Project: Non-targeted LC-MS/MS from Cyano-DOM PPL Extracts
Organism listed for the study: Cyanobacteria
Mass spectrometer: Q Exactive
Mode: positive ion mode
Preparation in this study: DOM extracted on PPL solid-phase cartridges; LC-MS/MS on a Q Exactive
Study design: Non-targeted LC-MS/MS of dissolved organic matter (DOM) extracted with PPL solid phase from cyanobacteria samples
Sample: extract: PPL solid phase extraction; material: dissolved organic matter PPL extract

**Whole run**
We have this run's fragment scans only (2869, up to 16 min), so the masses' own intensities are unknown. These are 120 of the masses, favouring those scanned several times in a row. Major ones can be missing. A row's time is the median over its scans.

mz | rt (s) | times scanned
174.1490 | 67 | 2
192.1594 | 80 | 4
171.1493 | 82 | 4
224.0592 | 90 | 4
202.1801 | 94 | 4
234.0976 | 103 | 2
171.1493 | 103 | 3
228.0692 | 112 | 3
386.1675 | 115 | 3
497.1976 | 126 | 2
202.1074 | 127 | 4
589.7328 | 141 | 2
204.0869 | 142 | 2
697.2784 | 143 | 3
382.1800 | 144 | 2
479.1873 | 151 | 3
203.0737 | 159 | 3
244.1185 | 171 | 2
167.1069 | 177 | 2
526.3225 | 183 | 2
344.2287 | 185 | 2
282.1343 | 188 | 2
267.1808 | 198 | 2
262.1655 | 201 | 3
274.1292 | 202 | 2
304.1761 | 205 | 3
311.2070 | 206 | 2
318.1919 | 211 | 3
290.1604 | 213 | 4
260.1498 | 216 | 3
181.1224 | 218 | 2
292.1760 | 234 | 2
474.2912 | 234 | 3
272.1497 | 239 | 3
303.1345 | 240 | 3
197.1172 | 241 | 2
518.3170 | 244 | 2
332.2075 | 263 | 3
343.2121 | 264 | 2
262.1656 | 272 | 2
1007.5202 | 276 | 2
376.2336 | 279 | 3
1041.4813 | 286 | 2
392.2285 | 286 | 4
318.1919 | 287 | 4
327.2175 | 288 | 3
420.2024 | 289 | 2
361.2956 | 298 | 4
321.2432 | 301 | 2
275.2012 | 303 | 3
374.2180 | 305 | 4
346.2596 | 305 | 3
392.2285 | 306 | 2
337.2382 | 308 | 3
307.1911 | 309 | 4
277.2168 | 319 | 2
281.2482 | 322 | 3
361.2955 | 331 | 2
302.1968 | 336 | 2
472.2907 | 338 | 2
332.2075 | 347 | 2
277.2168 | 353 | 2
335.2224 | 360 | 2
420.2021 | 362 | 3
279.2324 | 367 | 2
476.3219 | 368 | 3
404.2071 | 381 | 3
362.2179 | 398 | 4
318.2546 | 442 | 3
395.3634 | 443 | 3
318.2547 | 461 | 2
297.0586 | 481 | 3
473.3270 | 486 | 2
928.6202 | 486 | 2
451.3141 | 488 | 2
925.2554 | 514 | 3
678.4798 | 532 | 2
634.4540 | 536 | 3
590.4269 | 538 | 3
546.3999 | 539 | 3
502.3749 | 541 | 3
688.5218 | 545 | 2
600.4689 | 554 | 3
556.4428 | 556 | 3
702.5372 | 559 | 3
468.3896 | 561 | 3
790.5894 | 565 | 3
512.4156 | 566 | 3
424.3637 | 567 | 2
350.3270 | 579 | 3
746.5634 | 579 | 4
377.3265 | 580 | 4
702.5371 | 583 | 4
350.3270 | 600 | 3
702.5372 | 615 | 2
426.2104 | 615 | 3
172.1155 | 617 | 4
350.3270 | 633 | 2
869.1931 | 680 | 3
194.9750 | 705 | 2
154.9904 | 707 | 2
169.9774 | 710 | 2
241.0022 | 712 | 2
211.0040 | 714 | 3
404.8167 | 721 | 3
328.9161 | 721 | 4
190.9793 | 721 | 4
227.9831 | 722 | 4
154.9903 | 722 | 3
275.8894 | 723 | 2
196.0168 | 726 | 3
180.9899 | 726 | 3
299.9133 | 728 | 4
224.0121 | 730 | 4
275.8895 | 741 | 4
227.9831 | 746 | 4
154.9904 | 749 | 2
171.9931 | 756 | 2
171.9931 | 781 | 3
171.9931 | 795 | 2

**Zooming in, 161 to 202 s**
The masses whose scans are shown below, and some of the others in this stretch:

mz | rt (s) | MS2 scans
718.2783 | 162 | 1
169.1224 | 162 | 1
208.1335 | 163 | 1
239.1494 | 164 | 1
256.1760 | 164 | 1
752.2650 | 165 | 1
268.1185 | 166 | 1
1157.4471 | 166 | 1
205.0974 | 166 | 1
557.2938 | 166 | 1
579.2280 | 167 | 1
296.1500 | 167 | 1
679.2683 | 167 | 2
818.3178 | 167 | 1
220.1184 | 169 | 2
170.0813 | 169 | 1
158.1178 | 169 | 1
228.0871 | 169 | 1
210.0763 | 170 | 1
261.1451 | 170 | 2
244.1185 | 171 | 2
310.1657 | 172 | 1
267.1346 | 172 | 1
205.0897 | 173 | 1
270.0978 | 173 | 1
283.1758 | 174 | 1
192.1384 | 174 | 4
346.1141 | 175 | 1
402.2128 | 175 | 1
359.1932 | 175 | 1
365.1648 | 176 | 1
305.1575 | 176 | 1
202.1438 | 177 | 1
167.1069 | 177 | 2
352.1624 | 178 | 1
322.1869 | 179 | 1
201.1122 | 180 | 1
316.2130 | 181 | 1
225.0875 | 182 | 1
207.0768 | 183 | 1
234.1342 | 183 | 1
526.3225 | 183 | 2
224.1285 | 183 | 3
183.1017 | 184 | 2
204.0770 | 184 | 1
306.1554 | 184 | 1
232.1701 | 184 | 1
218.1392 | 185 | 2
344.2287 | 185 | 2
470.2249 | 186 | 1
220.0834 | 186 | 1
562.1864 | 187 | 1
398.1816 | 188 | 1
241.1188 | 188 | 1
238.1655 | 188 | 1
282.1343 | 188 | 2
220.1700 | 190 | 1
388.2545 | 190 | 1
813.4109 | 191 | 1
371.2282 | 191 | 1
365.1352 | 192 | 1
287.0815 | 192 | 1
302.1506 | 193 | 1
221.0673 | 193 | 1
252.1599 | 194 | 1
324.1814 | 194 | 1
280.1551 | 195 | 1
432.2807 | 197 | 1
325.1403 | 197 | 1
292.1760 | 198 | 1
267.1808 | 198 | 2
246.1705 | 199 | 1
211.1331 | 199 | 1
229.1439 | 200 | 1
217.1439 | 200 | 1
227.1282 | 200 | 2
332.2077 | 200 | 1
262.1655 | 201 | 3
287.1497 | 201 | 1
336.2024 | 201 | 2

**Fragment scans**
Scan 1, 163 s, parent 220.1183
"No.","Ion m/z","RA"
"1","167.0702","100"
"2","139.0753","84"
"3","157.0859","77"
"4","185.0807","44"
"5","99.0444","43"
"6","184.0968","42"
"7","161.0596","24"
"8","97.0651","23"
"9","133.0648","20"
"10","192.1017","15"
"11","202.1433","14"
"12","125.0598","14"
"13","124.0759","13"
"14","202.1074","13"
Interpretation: Likely formula C9H17NO5 ([M+H]+, ion C9H18NO5+). (p = 0.95).
Annotated peaks: m/z 202.1074 C9H16NO4+ loss of H2O; m/z 185.0807 C9H13O4+ loss of H2O + NH3; m/z 184.0968 C9H14NO3+ loss of 2 H2O; m/z 167.0702 C9H11O3+ loss of 2 H2O + NH3; m/z 157.0859 C8H13O3+ loss of CH5NO2; m/z 139.0753 C8H11O2+; m/z 125.0598 C7H9O2+; m/z 124.0759 C7H10NO+; m/z 99.0444 C5H7O2+; m/z 97.0651 C6H9O+

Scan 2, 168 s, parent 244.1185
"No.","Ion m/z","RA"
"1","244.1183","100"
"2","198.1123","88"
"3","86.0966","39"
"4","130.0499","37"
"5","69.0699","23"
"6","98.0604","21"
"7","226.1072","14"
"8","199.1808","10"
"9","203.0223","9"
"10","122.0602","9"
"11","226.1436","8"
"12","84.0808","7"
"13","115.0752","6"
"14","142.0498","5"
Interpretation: Ion formula C11H18NO5+; adduct and structure open. (p = 1.00). Class: Carboxylic acids and derivatives.
Annotated peaks: m/z 244.1183 C11H18NO5+ (precursor); m/z 226.1072 C11H16NO4+ loss of H2O; m/z 198.1123 C10H16NO3+ loss of CH2O2; m/z 142.0498 C6H8NO3+; m/z 130.0499 C5H8NO3+; m/z 122.0602 C7H8NO+; m/z 115.0752 C6H11O2+; m/z 98.0604 C5H8NO+; m/z 86.0966 C5H12N+; m/z 84.0808 C5H10N+; m/z 69.0699 C5H9+

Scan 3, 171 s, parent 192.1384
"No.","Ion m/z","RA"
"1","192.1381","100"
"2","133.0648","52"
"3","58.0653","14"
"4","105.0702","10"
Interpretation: Ion formula C12H18NO+; adduct and structure open. (p = 0.91).
Annotated peaks: m/z 192.1381 C12H18NO+ (precursor); m/z 133.0648 C9H9O+ loss of C3H9N; m/z 105.0702 C8H9+ loss of C4H9NO; m/z 58.0653 C3H8N+

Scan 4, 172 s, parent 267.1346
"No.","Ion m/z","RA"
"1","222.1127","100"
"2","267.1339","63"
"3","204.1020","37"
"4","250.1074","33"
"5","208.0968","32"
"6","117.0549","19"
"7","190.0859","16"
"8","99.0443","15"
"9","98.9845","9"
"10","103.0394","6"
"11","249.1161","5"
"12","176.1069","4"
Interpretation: Ion formula C13H19N2O4+; adduct and structure open. (p = 0.93).
Annotated peaks: m/z 267.1339 C13H19N2O4+ (precursor); m/z 250.1074 C13H16NO4+ loss of NH3; m/z 222.1127 C12H16NO3+ loss of CH3NO; m/z 208.0968 C11H14NO3+ loss of C2H5NO; m/z 204.1020 C12H14NO2+ loss of CH5NO2; m/z 190.0859 C11H12NO2+ loss of C2H7NO2; m/z 176.1069 C11H14NO+ loss of C2H5NO3; m/z 117.0549 C5H9O3+; m/z 103.0394 C4H7O3+; m/z 99.0443 C5H7O2+

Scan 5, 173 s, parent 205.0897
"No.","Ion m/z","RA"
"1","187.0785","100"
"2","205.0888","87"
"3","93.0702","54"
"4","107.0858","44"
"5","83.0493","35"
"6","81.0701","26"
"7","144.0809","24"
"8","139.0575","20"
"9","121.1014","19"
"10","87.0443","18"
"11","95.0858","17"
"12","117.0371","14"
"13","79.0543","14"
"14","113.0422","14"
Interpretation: Ion formula C9H17O3S+; adduct and structure open. (p = 0.99).
Annotated peaks: m/z 205.0888 C9H17O3S+ (precursor); m/z 187.0785 C9H15O2S+ loss of H2O; m/z 139.0575 C8H11S+; m/z 121.1014 C9H13+; m/z 117.0371 C5H9OS+ loss of C4H8O2; m/z 113.0422 C6H9S+ loss of C3H8O3; m/z 107.0858 C8H11+; m/z 95.0858 C7H11+; m/z 93.0702 C7H9+; m/z 87.0443 C4H7O2+; m/z 83.0493 C5H7O+; m/z 81.0701 C6H9+; m/z 79.0543 C6H7+

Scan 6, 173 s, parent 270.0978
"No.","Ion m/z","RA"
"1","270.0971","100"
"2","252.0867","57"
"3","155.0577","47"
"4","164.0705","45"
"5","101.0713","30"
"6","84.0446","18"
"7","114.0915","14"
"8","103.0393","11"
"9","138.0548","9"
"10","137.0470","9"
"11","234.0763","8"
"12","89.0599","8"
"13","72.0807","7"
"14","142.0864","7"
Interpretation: Likely formula C12H15NO6 ([M+H]+, ion C12H16NO6+). (p = 0.83).
Annotated peaks: m/z 270.0971 C12H16NO6+ (precursor); m/z 252.0867 C12H14NO5+ loss of H2O; m/z 234.0763 C12H12NO4+ loss of 2 H2O; m/z 164.0705 C9H10NO2+; m/z 155.0577 C7H9NO3+•; m/z 142.0864 C7H12NO2+; m/z 138.0548 C7H8NO2+; m/z 137.0470 C7H7NO2+•; m/z 114.0915 C6H12NO+; m/z 103.0393 C4H7O3+; m/z 89.0599 C4H9O2+; m/z 84.0446 C4H6NO+; m/z 72.0807 C4H10N+

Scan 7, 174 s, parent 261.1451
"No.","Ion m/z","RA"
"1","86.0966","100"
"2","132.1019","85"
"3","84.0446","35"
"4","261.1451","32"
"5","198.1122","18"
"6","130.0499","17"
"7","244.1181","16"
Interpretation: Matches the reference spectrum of gamma-Glutamylleucine. Formula C11H20N2O5, ion [M+H]+, structure CC(C)CC(NC(=O)CCC(N)C(=O)O)C(=O)O. No standard was run, so an isomer is possible. (Carboxylic acids and derivatives).
Annotated peaks: m/z 261.1451 C11H21N2O5+ (precursor); m/z 244.1181 C11H18NO5+ loss of NH3; m/z 198.1122 C10H16NO3+ loss of CH5NO2; m/z 132.1019 C6H14NO2+; m/z 130.0499 C5H8NO3+; m/z 86.0966 C5H12N+; m/z 84.0446 C4H6NO+

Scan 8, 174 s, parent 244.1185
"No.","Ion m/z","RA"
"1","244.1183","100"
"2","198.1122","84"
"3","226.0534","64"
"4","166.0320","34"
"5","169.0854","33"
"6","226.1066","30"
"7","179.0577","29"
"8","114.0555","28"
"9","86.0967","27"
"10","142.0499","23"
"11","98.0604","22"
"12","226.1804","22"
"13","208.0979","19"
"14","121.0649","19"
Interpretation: Comes out with scan 7, and the two masses fit one molecule, C11H20N2O5, as [M+H]+ there and [M+H-NH3]+ here. That would make the ion C11H18NO5+.
Annotated peaks: m/z 244.1183 C11H18NO5+ (precursor); m/z 226.1066 C11H16NO4+ loss of H2O; m/z 208.0979 C11H14NO3+ loss of 2 H2O; m/z 198.1122 C10H16NO3+ loss of CH2O2; m/z 179.0577 C9H9NO3+•; m/z 169.0854 C9H13O3+ loss of C2H5NO2; m/z 142.0499 C6H8NO3+; m/z 121.0649 C8H9O+; m/z 114.0555 C5H8NO2+; m/z 98.0604 C5H8NO+; m/z 86.0967 C5H12N+

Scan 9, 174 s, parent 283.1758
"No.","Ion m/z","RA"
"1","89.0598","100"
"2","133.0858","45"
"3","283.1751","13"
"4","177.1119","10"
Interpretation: [M+H]+, C12H26O7, OCCOCCOCCOCCOCCOCCO, Hexaethylene glycol [level 2].
Annotated peaks: m/z 283.1751 C12H27O7+ (precursor); m/z 177.1119 C8H17O4+ (*CCOCCOCCOCCO); m/z 133.0858 C6H13O3+ (*CCOCCOCCO); m/z 89.0598 C4H9O2+ (*CCOCCO)

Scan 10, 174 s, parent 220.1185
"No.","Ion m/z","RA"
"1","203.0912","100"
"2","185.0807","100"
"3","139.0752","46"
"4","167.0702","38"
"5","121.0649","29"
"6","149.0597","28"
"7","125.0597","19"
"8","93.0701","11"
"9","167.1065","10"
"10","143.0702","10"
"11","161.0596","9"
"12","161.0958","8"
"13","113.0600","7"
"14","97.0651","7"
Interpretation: Ion formula C9H18NO5+; adduct and structure open. (p = 1.00).
Annotated peaks: m/z 203.0912 C9H15O5+ loss of NH3; m/z 185.0807 C9H13O4+ loss of H2O + NH3; m/z 167.0702 C9H11O3+ loss of 2 H2O + NH3; m/z 149.0597 C9H9O2+; m/z 143.0702 C7H11O3+ loss of C2H7NO2; m/z 139.0752 C8H11O2+; m/z 125.0597 C7H9O2+; m/z 121.0649 C8H9O+; m/z 113.0600 C6H9O2+; m/z 97.0651 C6H9O+; m/z 93.0701 C7H9+

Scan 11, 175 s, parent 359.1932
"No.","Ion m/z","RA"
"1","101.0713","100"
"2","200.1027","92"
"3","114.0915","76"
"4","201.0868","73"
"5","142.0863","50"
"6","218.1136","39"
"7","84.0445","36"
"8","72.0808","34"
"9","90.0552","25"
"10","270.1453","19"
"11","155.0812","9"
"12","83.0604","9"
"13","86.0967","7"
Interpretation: Likely formula C15H26N4O6 ([M+H]+, ion C15H27N4O6+). (p = 1.00).
Annotated peaks: m/z 270.1453 C12H20N3O4+ loss of C3H7NO2; m/z 218.1136 C8H16N3O4+; m/z 201.0868 C8H13N2O4+; m/z 200.1027 C8H14N3O3+; m/z 155.0812 C7H11N2O2+; m/z 142.0863 C7H12NO2+; m/z 114.0915 C6H12NO+; m/z 101.0713 C4H9N2O+; m/z 90.0552 C3H8NO2+; m/z 86.0967 C5H12N+; m/z 84.0445 C4H6NO+; m/z 83.0604 C4H7N2+; m/z 72.0808 C4H10N+
Chance of each structure for C15H26N4O6 [M+H]+: CC(=O)NC(C(=O)NC(CCC(N)=O)C(=O)NC(C)C(=O)O)C(C)C (in silico), p=13%; not listed, p=87%

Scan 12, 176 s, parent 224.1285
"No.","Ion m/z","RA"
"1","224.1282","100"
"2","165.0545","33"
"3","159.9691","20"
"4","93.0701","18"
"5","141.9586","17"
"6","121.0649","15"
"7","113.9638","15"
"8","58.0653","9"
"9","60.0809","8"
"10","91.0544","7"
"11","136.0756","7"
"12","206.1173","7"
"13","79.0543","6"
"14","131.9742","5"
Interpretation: Ion formula C12H18NO3+; adduct and structure open. (p = 1.00).
Annotated peaks: m/z 224.1282 C12H18NO3+ (precursor); m/z 206.1173 C12H16NO2+ loss of H2O; m/z 165.0545 C9H9O3+ loss of C3H9N; m/z 136.0756 C8H10NO+ loss of C4H8O2; m/z 121.0649 C8H9O+; m/z 93.0701 C7H9+; m/z 91.0544 C7H7+; m/z 79.0543 C6H7+; m/z 60.0809 C3H10N+; m/z 58.0653 C3H8N+

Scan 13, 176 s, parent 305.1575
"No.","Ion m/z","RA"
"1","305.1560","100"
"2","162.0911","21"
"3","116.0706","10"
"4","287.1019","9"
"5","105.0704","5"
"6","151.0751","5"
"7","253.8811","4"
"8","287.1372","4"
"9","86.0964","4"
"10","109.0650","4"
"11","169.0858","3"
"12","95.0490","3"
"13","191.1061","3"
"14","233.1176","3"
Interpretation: Elutes with scan 9, and together they fit one molecule, C12H26O7, as [M+H]+ there and [M+Na]+ here. Going by this scan only: By mass alone: 116.0706 C5H10NO2+, 109.0650 C7H9O+, 105.0704 C8H9+, 86.0964 C5H12N+.

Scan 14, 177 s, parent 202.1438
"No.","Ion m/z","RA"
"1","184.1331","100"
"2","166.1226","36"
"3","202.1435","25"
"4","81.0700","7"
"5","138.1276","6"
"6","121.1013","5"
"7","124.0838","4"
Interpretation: Likely formula C10H19NO3 ([M+H]+, ion C10H20NO3+). (p = 0.81).
Annotated peaks: m/z 202.1435 C10H20NO3+ (precursor); m/z 184.1331 C10H18NO2+ loss of H2O; m/z 166.1226 C10H16NO+ loss of 2 H2O; m/z 138.1276 C9H16N+ loss of CH2O2 + H2O; m/z 121.1013 C9H13+; m/z 81.0700 C6H9+
Chance of each structure for C10H19NO3 [M+H]+: 10-amino-9-oxodecanoic acid, NCC(=O)CCCCCCCC(=O)O, p=10%; not listed, p=90%

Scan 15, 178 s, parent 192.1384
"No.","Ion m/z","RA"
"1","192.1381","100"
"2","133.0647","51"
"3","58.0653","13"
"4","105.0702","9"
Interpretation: Ion formula C12H18NO+; adduct and structure open. (p = 0.91).
Annotated peaks: m/z 192.1381 C12H18NO+ (precursor); m/z 133.0647 C9H9O+ loss of C3H9N; m/z 105.0702 C8H9+ loss of C4H9NO; m/z 58.0653 C3H8N+

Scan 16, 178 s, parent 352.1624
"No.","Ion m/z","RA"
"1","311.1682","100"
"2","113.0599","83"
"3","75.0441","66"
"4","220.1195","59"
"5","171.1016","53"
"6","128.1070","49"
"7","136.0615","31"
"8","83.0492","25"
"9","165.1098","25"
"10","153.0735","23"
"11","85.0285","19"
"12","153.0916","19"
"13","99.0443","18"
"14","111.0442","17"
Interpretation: Precursor loses C5H8O4 to 220.1195. By mass alone: 171.1016 C9H15O3+, 153.0916 C9H13O2+, 128.1070 C7H14NO+, 113.0599 C6H9O2+, 111.0442 C6H7O2+, 99.0443 C5H7O2+, 85.0285 C4H5O2+, 83.0492 C5H7O+, 75.0441 C3H7O2+.

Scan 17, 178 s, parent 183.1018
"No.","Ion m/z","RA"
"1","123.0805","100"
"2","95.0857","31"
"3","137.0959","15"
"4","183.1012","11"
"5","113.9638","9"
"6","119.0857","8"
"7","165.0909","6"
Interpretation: Ion formula C10H15O3+; adduct and structure open. (p = 1.00).
Annotated peaks: m/z 183.1012 C10H15O3+ (precursor); m/z 165.0909 C10H13O2+ loss of H2O; m/z 137.0959 C9H13O+ loss of CH2O2; m/z 123.0805 C8H11O+ loss of C2H4O2; m/z 119.0857 C9H11+ loss of CH2O2 + H2O; m/z 95.0857 C7H11+ loss of C3H4O3

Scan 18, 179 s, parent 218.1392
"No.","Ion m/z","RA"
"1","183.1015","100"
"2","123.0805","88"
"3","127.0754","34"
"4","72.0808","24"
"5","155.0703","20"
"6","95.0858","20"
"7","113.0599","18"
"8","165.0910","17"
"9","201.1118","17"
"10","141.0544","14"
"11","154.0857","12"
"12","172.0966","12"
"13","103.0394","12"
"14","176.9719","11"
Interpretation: Ion formula C10H20NO4+; adduct and structure open. (p = 1.00).
Annotated peaks: m/z 201.1118 C10H17O4+ loss of NH3; m/z 183.1015 C10H15O3+ loss of H2O + NH3; m/z 172.0966 C8H14NO3+ loss of C2H6O; m/z 165.0910 C10H13O2+ loss of 2 H2O + NH3; m/z 155.0703 C8H11O3+; m/z 154.0857 C8H12NO2+; m/z 141.0544 C7H9O3+; m/z 127.0754 C7H11O2+ loss of C3H9NO2; m/z 123.0805 C8H11O+; m/z 113.0599 C6H9O2+; m/z 103.0394 C4H7O3+; m/z 95.0858 C7H11+

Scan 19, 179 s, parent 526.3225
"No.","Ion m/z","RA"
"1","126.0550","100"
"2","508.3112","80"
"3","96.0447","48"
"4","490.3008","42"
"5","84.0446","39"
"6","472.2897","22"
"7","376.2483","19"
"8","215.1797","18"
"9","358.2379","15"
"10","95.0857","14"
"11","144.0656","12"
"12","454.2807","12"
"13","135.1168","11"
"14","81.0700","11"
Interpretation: Best ion formula, uncertain: C24H48NO11+. (p = 0.65).
Annotated peaks: m/z 508.3112 C24H46NO10+ loss of H2O; m/z 490.3008 C24H44NO9+ loss of 2 H2O; m/z 472.2897 C24H42NO8+ loss of 3 H2O; m/z 454.2807 C24H40NO7+; m/z 376.2483 C22H34NO4+; m/z 215.1797 C16H23+; m/z 144.0656 C6H10NO3+; m/z 135.1168 C10H15+; m/z 126.0550 C6H8NO2+; m/z 96.0447 C5H6NO+; m/z 95.0857 C7H11+; m/z 84.0446 C4H6NO+; m/z 81.0700 C6H9+

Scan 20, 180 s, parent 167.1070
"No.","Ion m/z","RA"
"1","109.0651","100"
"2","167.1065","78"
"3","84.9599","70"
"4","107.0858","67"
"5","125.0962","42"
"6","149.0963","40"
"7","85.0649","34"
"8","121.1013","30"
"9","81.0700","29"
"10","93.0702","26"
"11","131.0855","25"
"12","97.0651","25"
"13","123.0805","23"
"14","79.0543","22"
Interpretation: Ion formula C10H15O2+; adduct and structure open. (p = 1.00).
Annotated peaks: m/z 167.1065 C10H15O2+ (precursor); m/z 149.0963 C10H13O+ loss of H2O; m/z 131.0855 C10H11+ loss of 2 H2O; m/z 125.0962 C8H13O+ loss of C2H2O; m/z 123.0805 C8H11O+ loss of C2H4O; m/z 121.1013 C9H13+ loss of CH2O2; m/z 109.0651 C7H9O+ loss of C3H6O; m/z 107.0858 C8H11+ loss of C2H4O2; m/z 97.0651 C6H9O+ loss of C4H6O; m/z 93.0702 C7H9+ loss of C3H6O2; m/z 85.0649 C5H9O+ loss of C5H6O; m/z 81.0700 C6H9+ loss of C4H6O2; m/z 79.0543 C6H7+ loss of C4H8O2

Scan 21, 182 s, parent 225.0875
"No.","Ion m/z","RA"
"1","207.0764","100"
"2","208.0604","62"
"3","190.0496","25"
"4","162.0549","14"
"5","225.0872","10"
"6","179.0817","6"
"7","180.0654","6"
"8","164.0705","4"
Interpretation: Ion formula C10H13N2O4+; adduct and structure open. (p = 1.00).
Annotated peaks: m/z 225.0872 C10H13N2O4+ (precursor); m/z 208.0604 C10H10NO4+ loss of NH3; m/z 207.0764 C10H11N2O3+ loss of H2O; m/z 190.0496 C10H8NO3+ loss of H2O + NH3; m/z 180.0654 C9H10NO3+ loss of CH3NO; m/z 179.0817 C9H11N2O2+ loss of CH2O2; m/z 164.0705 C9H10NO2+ loss of CH3NO2; m/z 162.0549 C9H8NO2+ loss of CH5NO2

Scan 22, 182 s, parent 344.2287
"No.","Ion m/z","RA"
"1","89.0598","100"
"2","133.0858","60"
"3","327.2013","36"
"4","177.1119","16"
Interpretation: [M+NH4]+ of C14H30O8: heptaethylene glycol, OCCOCCOCCOCCOCCOCCOCCO. (p = 0.96). Class: Organooxygen compounds.
Annotated peaks: m/z 327.2013 C14H31O8+ loss of NH3; m/z 177.1119 C8H17O4+ (*CCOCCOCCOCCO); m/z 133.0858 C6H13O3+ (*CCOCCOCCO); m/z 89.0598 C4H9O2+ (*CCOCCO)
Chance of each structure for C14H30O8 [M+NH4]+: heptaethylene glycol, OCCOCCOCCOCCOCCOCCOCCO, p=96%; not listed, p=4%

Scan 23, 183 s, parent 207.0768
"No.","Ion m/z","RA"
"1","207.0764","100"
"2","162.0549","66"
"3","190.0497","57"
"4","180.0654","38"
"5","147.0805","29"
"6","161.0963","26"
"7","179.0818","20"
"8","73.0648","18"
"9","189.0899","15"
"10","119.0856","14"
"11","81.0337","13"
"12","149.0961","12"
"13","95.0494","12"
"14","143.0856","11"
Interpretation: Ion formula C10H11N2O3+; adduct and structure open. (p = 0.99).
Annotated peaks: m/z 207.0764 C10H11N2O3+ (precursor); m/z 190.0497 C10H8NO3+ loss of NH3; m/z 180.0654 C9H10NO3+ loss of HCN; m/z 179.0818 C9H11N2O2+ loss of CO; m/z 162.0549 C9H8NO2+ loss of CH3NO; m/z 119.0856 C9H11+ loss of CN2O3; m/z 95.0494 C6H7O+; m/z 81.0337 C5H5O+

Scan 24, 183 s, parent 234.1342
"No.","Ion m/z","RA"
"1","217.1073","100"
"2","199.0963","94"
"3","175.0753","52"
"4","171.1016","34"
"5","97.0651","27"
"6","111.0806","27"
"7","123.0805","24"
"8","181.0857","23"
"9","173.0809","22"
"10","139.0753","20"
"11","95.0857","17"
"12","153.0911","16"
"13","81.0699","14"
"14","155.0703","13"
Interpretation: Ion formula C10H20NO5+; adduct and structure open. (p = 1.00).
Annotated peaks: m/z 217.1073 C10H17O5+ loss of NH3; m/z 199.0963 C10H15O4+ loss of H2O + NH3; m/z 181.0857 C10H13O3+ loss of 2 H2O + NH3; m/z 173.0809 C8H13O4+ loss of C2H7NO; m/z 171.1016 C9H15O3+ loss of CH5NO2; m/z 155.0703 C8H11O3+; m/z 153.0911 C9H13O2+; m/z 139.0753 C8H11O2+; m/z 123.0805 C8H11O+; m/z 111.0806 C7H11O+; m/z 97.0651 C6H9O+; m/z 95.0857 C7H11+; m/z 81.0699 C6H9+

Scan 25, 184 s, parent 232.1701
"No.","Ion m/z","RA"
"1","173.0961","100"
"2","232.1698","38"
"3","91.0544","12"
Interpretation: Ion formula C15H22NO+; adduct and structure open. (p = 1.00).
Annotated peaks: m/z 232.1698 C15H22NO+ (precursor); m/z 173.0961 C12H13O+ loss of C3H9N; m/z 91.0544 C7H7+

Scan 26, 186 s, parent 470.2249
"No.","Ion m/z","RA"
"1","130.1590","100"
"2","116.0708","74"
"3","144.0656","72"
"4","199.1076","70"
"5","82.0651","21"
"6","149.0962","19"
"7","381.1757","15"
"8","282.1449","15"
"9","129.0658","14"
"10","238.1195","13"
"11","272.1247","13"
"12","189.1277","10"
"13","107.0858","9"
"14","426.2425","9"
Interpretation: Candidate ion formulas, none certain: C20H32N5O8+, score 0.12. By mass alone: 149.0962 C10H13O+, 144.0656 C6H10NO3+, 130.1590 C8H20N+, 129.0658 C5H9N2O2+, 116.0708 C5H10NO2+, 107.0858 C8H11+, 82.0651 C5H8N+.

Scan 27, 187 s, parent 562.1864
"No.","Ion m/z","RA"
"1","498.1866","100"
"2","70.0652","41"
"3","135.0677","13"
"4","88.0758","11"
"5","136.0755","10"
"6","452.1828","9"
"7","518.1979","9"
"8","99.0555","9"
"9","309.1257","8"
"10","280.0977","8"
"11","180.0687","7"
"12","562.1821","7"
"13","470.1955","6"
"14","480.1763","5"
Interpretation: Candidate ion formulas, none certain: C26H32N3O9S+, score 0.33. By mass alone: 99.0555 C4H7N2O+, 88.0758 C4H10NO+, 70.0652 C4H8N+.

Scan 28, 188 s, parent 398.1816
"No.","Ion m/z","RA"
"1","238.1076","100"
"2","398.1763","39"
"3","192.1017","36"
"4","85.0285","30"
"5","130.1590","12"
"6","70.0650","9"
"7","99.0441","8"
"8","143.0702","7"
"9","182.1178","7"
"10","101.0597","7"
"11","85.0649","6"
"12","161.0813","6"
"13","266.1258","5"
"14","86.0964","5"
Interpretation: Best ion formula, uncertain: C19H28NO8+. (p = 0.51).
Annotated peaks: m/z 238.1076 C12H16NO4+; m/z 192.1017 C11H14NO2+; m/z 182.1178 C10H16NO2+; m/z 161.0813 C7H13O4+; m/z 143.0702 C7H11O3+; m/z 130.1590 C8H20N+; m/z 101.0597 C5H9O2+; m/z 99.0441 C5H7O2+; m/z 86.0964 C5H12N+; m/z 85.0649 C5H9O+; m/z 85.0285 C4H5O2+; m/z 70.0650 C4H8N+

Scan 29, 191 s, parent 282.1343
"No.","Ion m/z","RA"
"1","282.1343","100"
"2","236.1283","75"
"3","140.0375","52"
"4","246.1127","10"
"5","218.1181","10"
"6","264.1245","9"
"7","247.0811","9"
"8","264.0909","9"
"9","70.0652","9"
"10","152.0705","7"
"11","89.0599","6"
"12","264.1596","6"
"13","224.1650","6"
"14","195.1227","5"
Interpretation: Ion formula C14H20NO5+; adduct and structure open. (p = 0.97).
Annotated peaks: m/z 282.1343 C14H20NO5+ (precursor); m/z 246.1127 C14H16NO3+ loss of 2 H2O; m/z 236.1283 C13H18NO3+ loss of CH2O2; m/z 218.1181 C13H16NO2+ loss of CH2O2 + H2O; m/z 152.0705 C8H10NO2+; m/z 89.0599 C4H9O2+; m/z 70.0652 C4H8N+

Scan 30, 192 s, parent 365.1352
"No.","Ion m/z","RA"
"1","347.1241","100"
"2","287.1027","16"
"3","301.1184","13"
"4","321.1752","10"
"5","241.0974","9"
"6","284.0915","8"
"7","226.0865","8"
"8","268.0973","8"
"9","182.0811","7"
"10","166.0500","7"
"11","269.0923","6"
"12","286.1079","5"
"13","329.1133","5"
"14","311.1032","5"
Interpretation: Likely formula C17H20N2O7 ([M+H]+, ion C17H21N2O7+). (p = 0.88).
Annotated peaks: m/z 347.1241 C17H19N2O6+ loss of H2O; m/z 329.1133 C17H17N2O5+ loss of 2 H2O; m/z 311.1032 C17H15N2O4+ loss of 3 H2O; m/z 301.1184 C16H17N2O4+ loss of CH2O2 + H2O; m/z 287.1027 C15H15N2O4+ loss of C2H6O3; m/z 286.1079 C16H16NO4+ loss of CH5NO3; m/z 284.0915 C16H14NO4+; m/z 269.0923 C15H13N2O3+; m/z 268.0973 C16H14NO3+; m/z 241.0974 C14H13N2O2+; m/z 226.0865 C14H12NO2+; m/z 182.0811 C9H12NO3+; m/z 166.0500 C8H8NO3+

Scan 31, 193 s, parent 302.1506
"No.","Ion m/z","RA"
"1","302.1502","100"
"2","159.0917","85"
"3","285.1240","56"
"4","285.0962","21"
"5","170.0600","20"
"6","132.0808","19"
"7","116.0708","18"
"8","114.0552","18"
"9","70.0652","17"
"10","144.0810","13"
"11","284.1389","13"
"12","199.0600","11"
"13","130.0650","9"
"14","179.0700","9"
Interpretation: [M+H]+ of C16H19N3O3; probably trp-pro, NC(Cc1c[nH]c2ccccc12)C(=O)N1CCCC1C(=O)O or a near isomer. (p = 0.89). Class: Carboxylic acids and derivatives.
Annotated peaks: m/z 302.1502 C16H20N3O3+ (precursor); m/z 285.1240 C16H17N2O3+ loss of NH3; m/z 284.1389 C16H18N3O2+ loss of H2O; m/z 179.0700 C10H11O3+; m/z 170.0600 C11H8NO+; m/z 159.0917 C10H11N2+; m/z 144.0810 C10H10N+; m/z 132.0808 C9H10N+; m/z 130.0650 C9H8N+; m/z 116.0708 C5H10NO2+; m/z 114.0552 C5H8NO2+; m/z 70.0652 C4H8N+

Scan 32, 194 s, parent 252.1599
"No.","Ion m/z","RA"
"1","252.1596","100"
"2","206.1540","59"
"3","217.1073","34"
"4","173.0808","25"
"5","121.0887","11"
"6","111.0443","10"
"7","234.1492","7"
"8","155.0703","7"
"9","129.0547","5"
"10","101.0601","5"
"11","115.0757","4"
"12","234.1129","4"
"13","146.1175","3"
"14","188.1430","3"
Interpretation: Likely formula C14H21NO3 ([M+H]+, ion C14H22NO3+). (p = 0.92).
Annotated peaks: m/z 252.1596 C14H22NO3+ (precursor); m/z 234.1492 C14H20NO2+ loss of H2O; m/z 206.1540 C13H20NO+ loss of CH2O2; m/z 188.1430 C13H18N+ loss of CH2O2 + H2O; m/z 155.0703 C8H11O3+ loss of C6H11N; m/z 146.1175 C7H16NO2+; m/z 129.0547 C6H9O3+; m/z 121.0887 C8H11N+•; m/z 115.0757 C6H11O2+; m/z 111.0443 C6H7O2+; m/z 101.0601 C5H9O2+
Chance of each structure for C14H21NO3 [M+H]+: 2-[(2-hydroxy-2-phenylethyl)amino]-4-methylpentanoic acid, CC(C)CC(NCC(O)c1ccccc1)C(=O)O, p=6%; 2-[(2-hydroxy-2-phenylethyl)amino]hexanoic acid, CCCCC(NCC(O)c1ccccc1)C(=O)O, p=4%; not listed, p=90%

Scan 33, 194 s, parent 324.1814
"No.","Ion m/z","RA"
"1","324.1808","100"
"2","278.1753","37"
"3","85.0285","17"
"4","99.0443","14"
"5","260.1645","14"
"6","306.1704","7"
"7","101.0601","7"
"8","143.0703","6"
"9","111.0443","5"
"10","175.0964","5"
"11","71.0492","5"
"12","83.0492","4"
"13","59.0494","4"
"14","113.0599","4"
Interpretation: Likely formula C17H25NO5 ([M+H]+, ion C17H26NO5+). (p = 0.84).
Annotated peaks: m/z 324.1808 C17H26NO5+ (precursor); m/z 306.1704 C17H24NO4+ loss of H2O; m/z 278.1753 C16H24NO3+ loss of CH2O2; m/z 260.1645 C16H22NO2+ loss of CH2O2 + H2O; m/z 175.0964 C8H15O4+; m/z 143.0703 C7H11O3+; m/z 113.0599 C6H9O2+; m/z 111.0443 C6H7O2+; m/z 101.0601 C5H9O2+; m/z 99.0443 C5H7O2+; m/z 85.0285 C4H5O2+; m/z 83.0492 C5H7O+; m/z 71.0492 C4H7O+; m/z 59.0494 C3H7O+

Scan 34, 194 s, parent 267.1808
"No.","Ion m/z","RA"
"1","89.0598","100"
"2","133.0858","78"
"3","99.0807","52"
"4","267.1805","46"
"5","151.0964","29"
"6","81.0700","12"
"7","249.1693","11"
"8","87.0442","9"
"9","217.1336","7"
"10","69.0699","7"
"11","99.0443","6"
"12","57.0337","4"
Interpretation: Likely formula C12H26O6 ([M+H]+, ion C12H27O6+). (p = 0.86).
Annotated peaks: m/z 267.1805 C12H27O6+ (precursor); m/z 249.1693 C12H25O5+ loss of H2O; m/z 151.0964 C6H15O4+; m/z 133.0858 C6H13O3+; m/z 99.0807 C6H11O+; m/z 99.0443 C5H7O2+; m/z 89.0598 C4H9O2+; m/z 87.0442 C4H7O2+; m/z 81.0700 C6H9+; m/z 69.0699 C5H9+; m/z 57.0337 C3H5O+

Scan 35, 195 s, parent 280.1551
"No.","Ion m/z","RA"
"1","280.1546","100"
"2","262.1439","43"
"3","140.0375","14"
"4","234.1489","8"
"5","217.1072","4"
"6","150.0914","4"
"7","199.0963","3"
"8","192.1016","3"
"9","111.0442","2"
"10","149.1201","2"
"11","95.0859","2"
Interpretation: Ion formula C15H22NO4+; adduct and structure open. (p = 0.99).
Annotated peaks: m/z 280.1546 C15H22NO4+ (precursor); m/z 262.1439 C15H20NO3+ loss of H2O; m/z 234.1489 C14H20NO2+ loss of CH2O2; m/z 199.0963 C10H15O4+ loss of C5H7N; m/z 192.1016 C11H14NO2+ loss of C4H8O2; m/z 150.0914 C9H12NO+; m/z 111.0442 C6H7O2+; m/z 95.0859 C7H11+

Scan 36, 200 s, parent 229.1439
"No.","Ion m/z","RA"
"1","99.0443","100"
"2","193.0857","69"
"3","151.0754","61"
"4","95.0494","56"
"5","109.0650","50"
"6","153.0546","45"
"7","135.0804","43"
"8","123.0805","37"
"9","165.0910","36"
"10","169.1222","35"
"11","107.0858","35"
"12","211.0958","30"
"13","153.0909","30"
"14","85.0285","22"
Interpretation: Likely formula C12H20O4 ([M+H]+, ion C12H21O4+). (p = 0.94).
Annotated peaks: m/z 169.1222 C10H17O2+ loss of C2H4O2; m/z 165.0910 C10H13O2+; m/z 153.0909 C9H13O2+ loss of C3H8O2; m/z 151.0754 C9H11O2+; m/z 135.0804 C9H11O+; m/z 123.0805 C8H11O+; m/z 109.0650 C7H9O+; m/z 107.0858 C8H11+; m/z 99.0443 C5H7O2+; m/z 95.0494 C6H7O+; m/z 85.0285 C4H5O2+

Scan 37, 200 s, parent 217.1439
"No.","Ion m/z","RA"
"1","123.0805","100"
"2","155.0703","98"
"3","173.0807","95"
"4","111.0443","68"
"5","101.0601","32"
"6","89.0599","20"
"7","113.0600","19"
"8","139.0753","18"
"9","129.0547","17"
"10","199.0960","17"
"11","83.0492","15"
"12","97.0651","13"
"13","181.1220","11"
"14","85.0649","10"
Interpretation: Likely formula C11H20O4 ([M+H]+, ion C11H21O4+). (p = 0.92).
Annotated peaks: m/z 181.1220 C11H17O2+ loss of 2 H2O; m/z 173.0807 C8H13O4+ loss of C3H8; m/z 155.0703 C8H11O3+; m/z 139.0753 C8H11O2+; m/z 129.0547 C6H9O3+ loss of C5H12O; m/z 123.0805 C8H11O+; m/z 113.0600 C6H9O2+; m/z 111.0443 C6H7O2+; m/z 101.0601 C5H9O2+; m/z 97.0651 C6H9O+; m/z 89.0599 C4H9O2+; m/z 85.0649 C5H9O+; m/z 83.0492 C5H7O+

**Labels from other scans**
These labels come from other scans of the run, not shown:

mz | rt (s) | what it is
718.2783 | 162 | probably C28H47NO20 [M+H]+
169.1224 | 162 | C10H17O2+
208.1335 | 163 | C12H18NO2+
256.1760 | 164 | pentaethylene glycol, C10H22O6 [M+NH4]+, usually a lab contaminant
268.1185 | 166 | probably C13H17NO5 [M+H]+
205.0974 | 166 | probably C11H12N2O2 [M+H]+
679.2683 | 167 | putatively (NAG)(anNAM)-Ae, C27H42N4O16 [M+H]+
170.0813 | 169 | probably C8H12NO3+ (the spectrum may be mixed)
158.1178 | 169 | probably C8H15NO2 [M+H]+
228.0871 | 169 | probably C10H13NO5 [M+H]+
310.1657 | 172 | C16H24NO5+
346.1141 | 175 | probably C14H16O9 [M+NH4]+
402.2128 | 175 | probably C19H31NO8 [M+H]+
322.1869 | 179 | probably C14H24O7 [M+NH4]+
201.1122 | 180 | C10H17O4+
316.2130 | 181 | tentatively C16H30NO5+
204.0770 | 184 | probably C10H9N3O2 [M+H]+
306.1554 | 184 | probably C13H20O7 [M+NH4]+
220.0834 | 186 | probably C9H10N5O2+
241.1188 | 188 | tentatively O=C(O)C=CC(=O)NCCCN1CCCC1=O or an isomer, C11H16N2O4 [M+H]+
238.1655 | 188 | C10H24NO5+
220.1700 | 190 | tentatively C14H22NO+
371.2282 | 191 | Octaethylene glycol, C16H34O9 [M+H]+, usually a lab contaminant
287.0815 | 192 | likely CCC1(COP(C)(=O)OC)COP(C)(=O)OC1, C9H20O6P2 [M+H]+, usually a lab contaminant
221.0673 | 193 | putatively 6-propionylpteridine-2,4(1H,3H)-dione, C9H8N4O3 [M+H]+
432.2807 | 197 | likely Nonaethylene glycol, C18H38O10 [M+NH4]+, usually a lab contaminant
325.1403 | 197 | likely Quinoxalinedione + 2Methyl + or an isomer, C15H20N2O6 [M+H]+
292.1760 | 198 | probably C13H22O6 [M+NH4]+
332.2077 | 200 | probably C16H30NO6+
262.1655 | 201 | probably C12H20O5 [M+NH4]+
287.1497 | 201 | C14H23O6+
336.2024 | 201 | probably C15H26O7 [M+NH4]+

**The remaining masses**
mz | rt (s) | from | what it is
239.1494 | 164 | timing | probably [M+H]+ of the molecule that gives 256.1760 (pentaethylene glycol), usually a lab contaminant
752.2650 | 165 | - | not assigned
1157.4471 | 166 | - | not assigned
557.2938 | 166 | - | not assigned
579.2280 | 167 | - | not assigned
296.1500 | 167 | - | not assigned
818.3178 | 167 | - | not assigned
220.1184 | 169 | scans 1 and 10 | probably C9H17NO5 [M+H]+
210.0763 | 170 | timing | probably [M+H-H2O]+ of the molecule that gives 228.0871 (C10H13NO5)
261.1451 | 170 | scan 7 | putatively gamma-Glutamylleucine or an isomer, C11H20N2O5 [M+H]+
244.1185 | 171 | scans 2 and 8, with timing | probably [M+H-NH3]+ of the molecule that gives 261.1451 (putatively gamma-Glutamylleucine or an isomer)
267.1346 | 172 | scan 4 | C13H19N2O4+
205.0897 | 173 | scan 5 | C9H17O3S+
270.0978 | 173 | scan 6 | probably C12H15NO6 [M+H]+
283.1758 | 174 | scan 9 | putatively Hexaethylene glycol, C12H26O7 [M+H]+, usually a lab contaminant
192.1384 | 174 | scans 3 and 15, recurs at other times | C12H18NO+ (perhaps background, or a peak's tail)
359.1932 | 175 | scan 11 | probably C15H26N4O6 [M+H]+
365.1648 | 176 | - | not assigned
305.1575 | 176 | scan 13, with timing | probably [M+Na]+ of the molecule that gives 283.1758 (putatively Hexaethylene glycol), usually a lab contaminant
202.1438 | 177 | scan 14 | probably C10H19NO3 [M+H]+
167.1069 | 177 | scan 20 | C10H15O2+
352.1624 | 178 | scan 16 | not assigned
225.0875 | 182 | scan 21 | C10H13N2O4+
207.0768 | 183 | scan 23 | C10H11N2O3+
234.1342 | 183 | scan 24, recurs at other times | C10H20NO5+ (perhaps background, or a peak's tail)
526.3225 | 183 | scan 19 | tentatively C24H48NO11+
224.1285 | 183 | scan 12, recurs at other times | C12H18NO3+ (perhaps background, or a peak's tail)
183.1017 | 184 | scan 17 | C10H15O3+
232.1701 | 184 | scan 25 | C15H22NO+
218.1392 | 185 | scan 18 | C10H20NO4+
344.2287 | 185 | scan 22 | heptaethylene glycol, C14H30O8 [M+NH4]+, usually a lab contaminant
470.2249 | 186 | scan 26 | not assigned
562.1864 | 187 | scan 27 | not assigned
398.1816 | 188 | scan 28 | tentatively C19H28NO8+
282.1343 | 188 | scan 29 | C14H20NO5+
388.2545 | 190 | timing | probably [M+NH4]+ of the molecule that gives 371.2282 (Octaethylene glycol), usually a lab contaminant
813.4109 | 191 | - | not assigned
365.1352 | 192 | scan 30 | probably C17H20N2O7 [M+H]+
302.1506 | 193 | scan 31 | likely trp-pro or an isomer, C16H19N3O3 [M+H]+
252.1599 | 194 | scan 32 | probably C14H21NO3 [M+H]+
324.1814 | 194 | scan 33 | probably C17H25NO5 [M+H]+
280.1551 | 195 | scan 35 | C15H22NO4+
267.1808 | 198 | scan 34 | probably C12H26O6 [M+H]+, in a PEG-type series, so probably a contaminant
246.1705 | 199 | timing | probably [M+NH4]+ of the molecule that gives 229.1439 (C12H20O4)
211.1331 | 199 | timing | probably [M+H-H2O]+ of the molecule that gives 229.1439 (C12H20O4)
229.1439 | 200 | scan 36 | probably C12H20O4 [M+H]+
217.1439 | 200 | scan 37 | probably C11H20O4 [M+H]+
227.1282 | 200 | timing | probably [M+H-H2O]+ of the molecule that gives 262.1655 (C12H20O5)

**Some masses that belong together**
- At 164 s, 2 masses probably come from one molecule, pentaethylene glycol (C10H22O6), usually a lab contaminant: 256.1760 [M+NH4]+ and 239.1494 [M+H]+.
- At 169 s, 2 masses probably come from one molecule, C10H13NO5: 228.0871 [M+H]+ and 210.0763 [M+H-H2O]+.
- At 170 s, 2 masses probably come from one molecule, putatively gamma-Glutamylleucine or an isomer (C11H20N2O5): 261.1451 [M+H]+ and 244.1185 [M+H-NH3]+.
- At 174 s, 2 masses probably come from one molecule, putatively Hexaethylene glycol (C12H26O7), usually a lab contaminant: 283.1758 [M+H]+ and 305.1575 [M+Na]+.
- At 191 s, 2 masses probably come from one molecule, Octaethylene glycol (C16H34O9), usually a lab contaminant: 371.2282 [M+H]+ and 388.2545 [M+NH4]+.
- At 200 s, 3 masses probably come from one molecule, C12H20O4: 229.1439 [M+H]+, 246.1705 [M+NH4]+ and 211.1331 [M+H-H2O]+.
- At 201 s, 2 masses probably come from one molecule, C12H20O5: 262.1655 [M+NH4]+ and 227.1282 [M+H-H2O]+.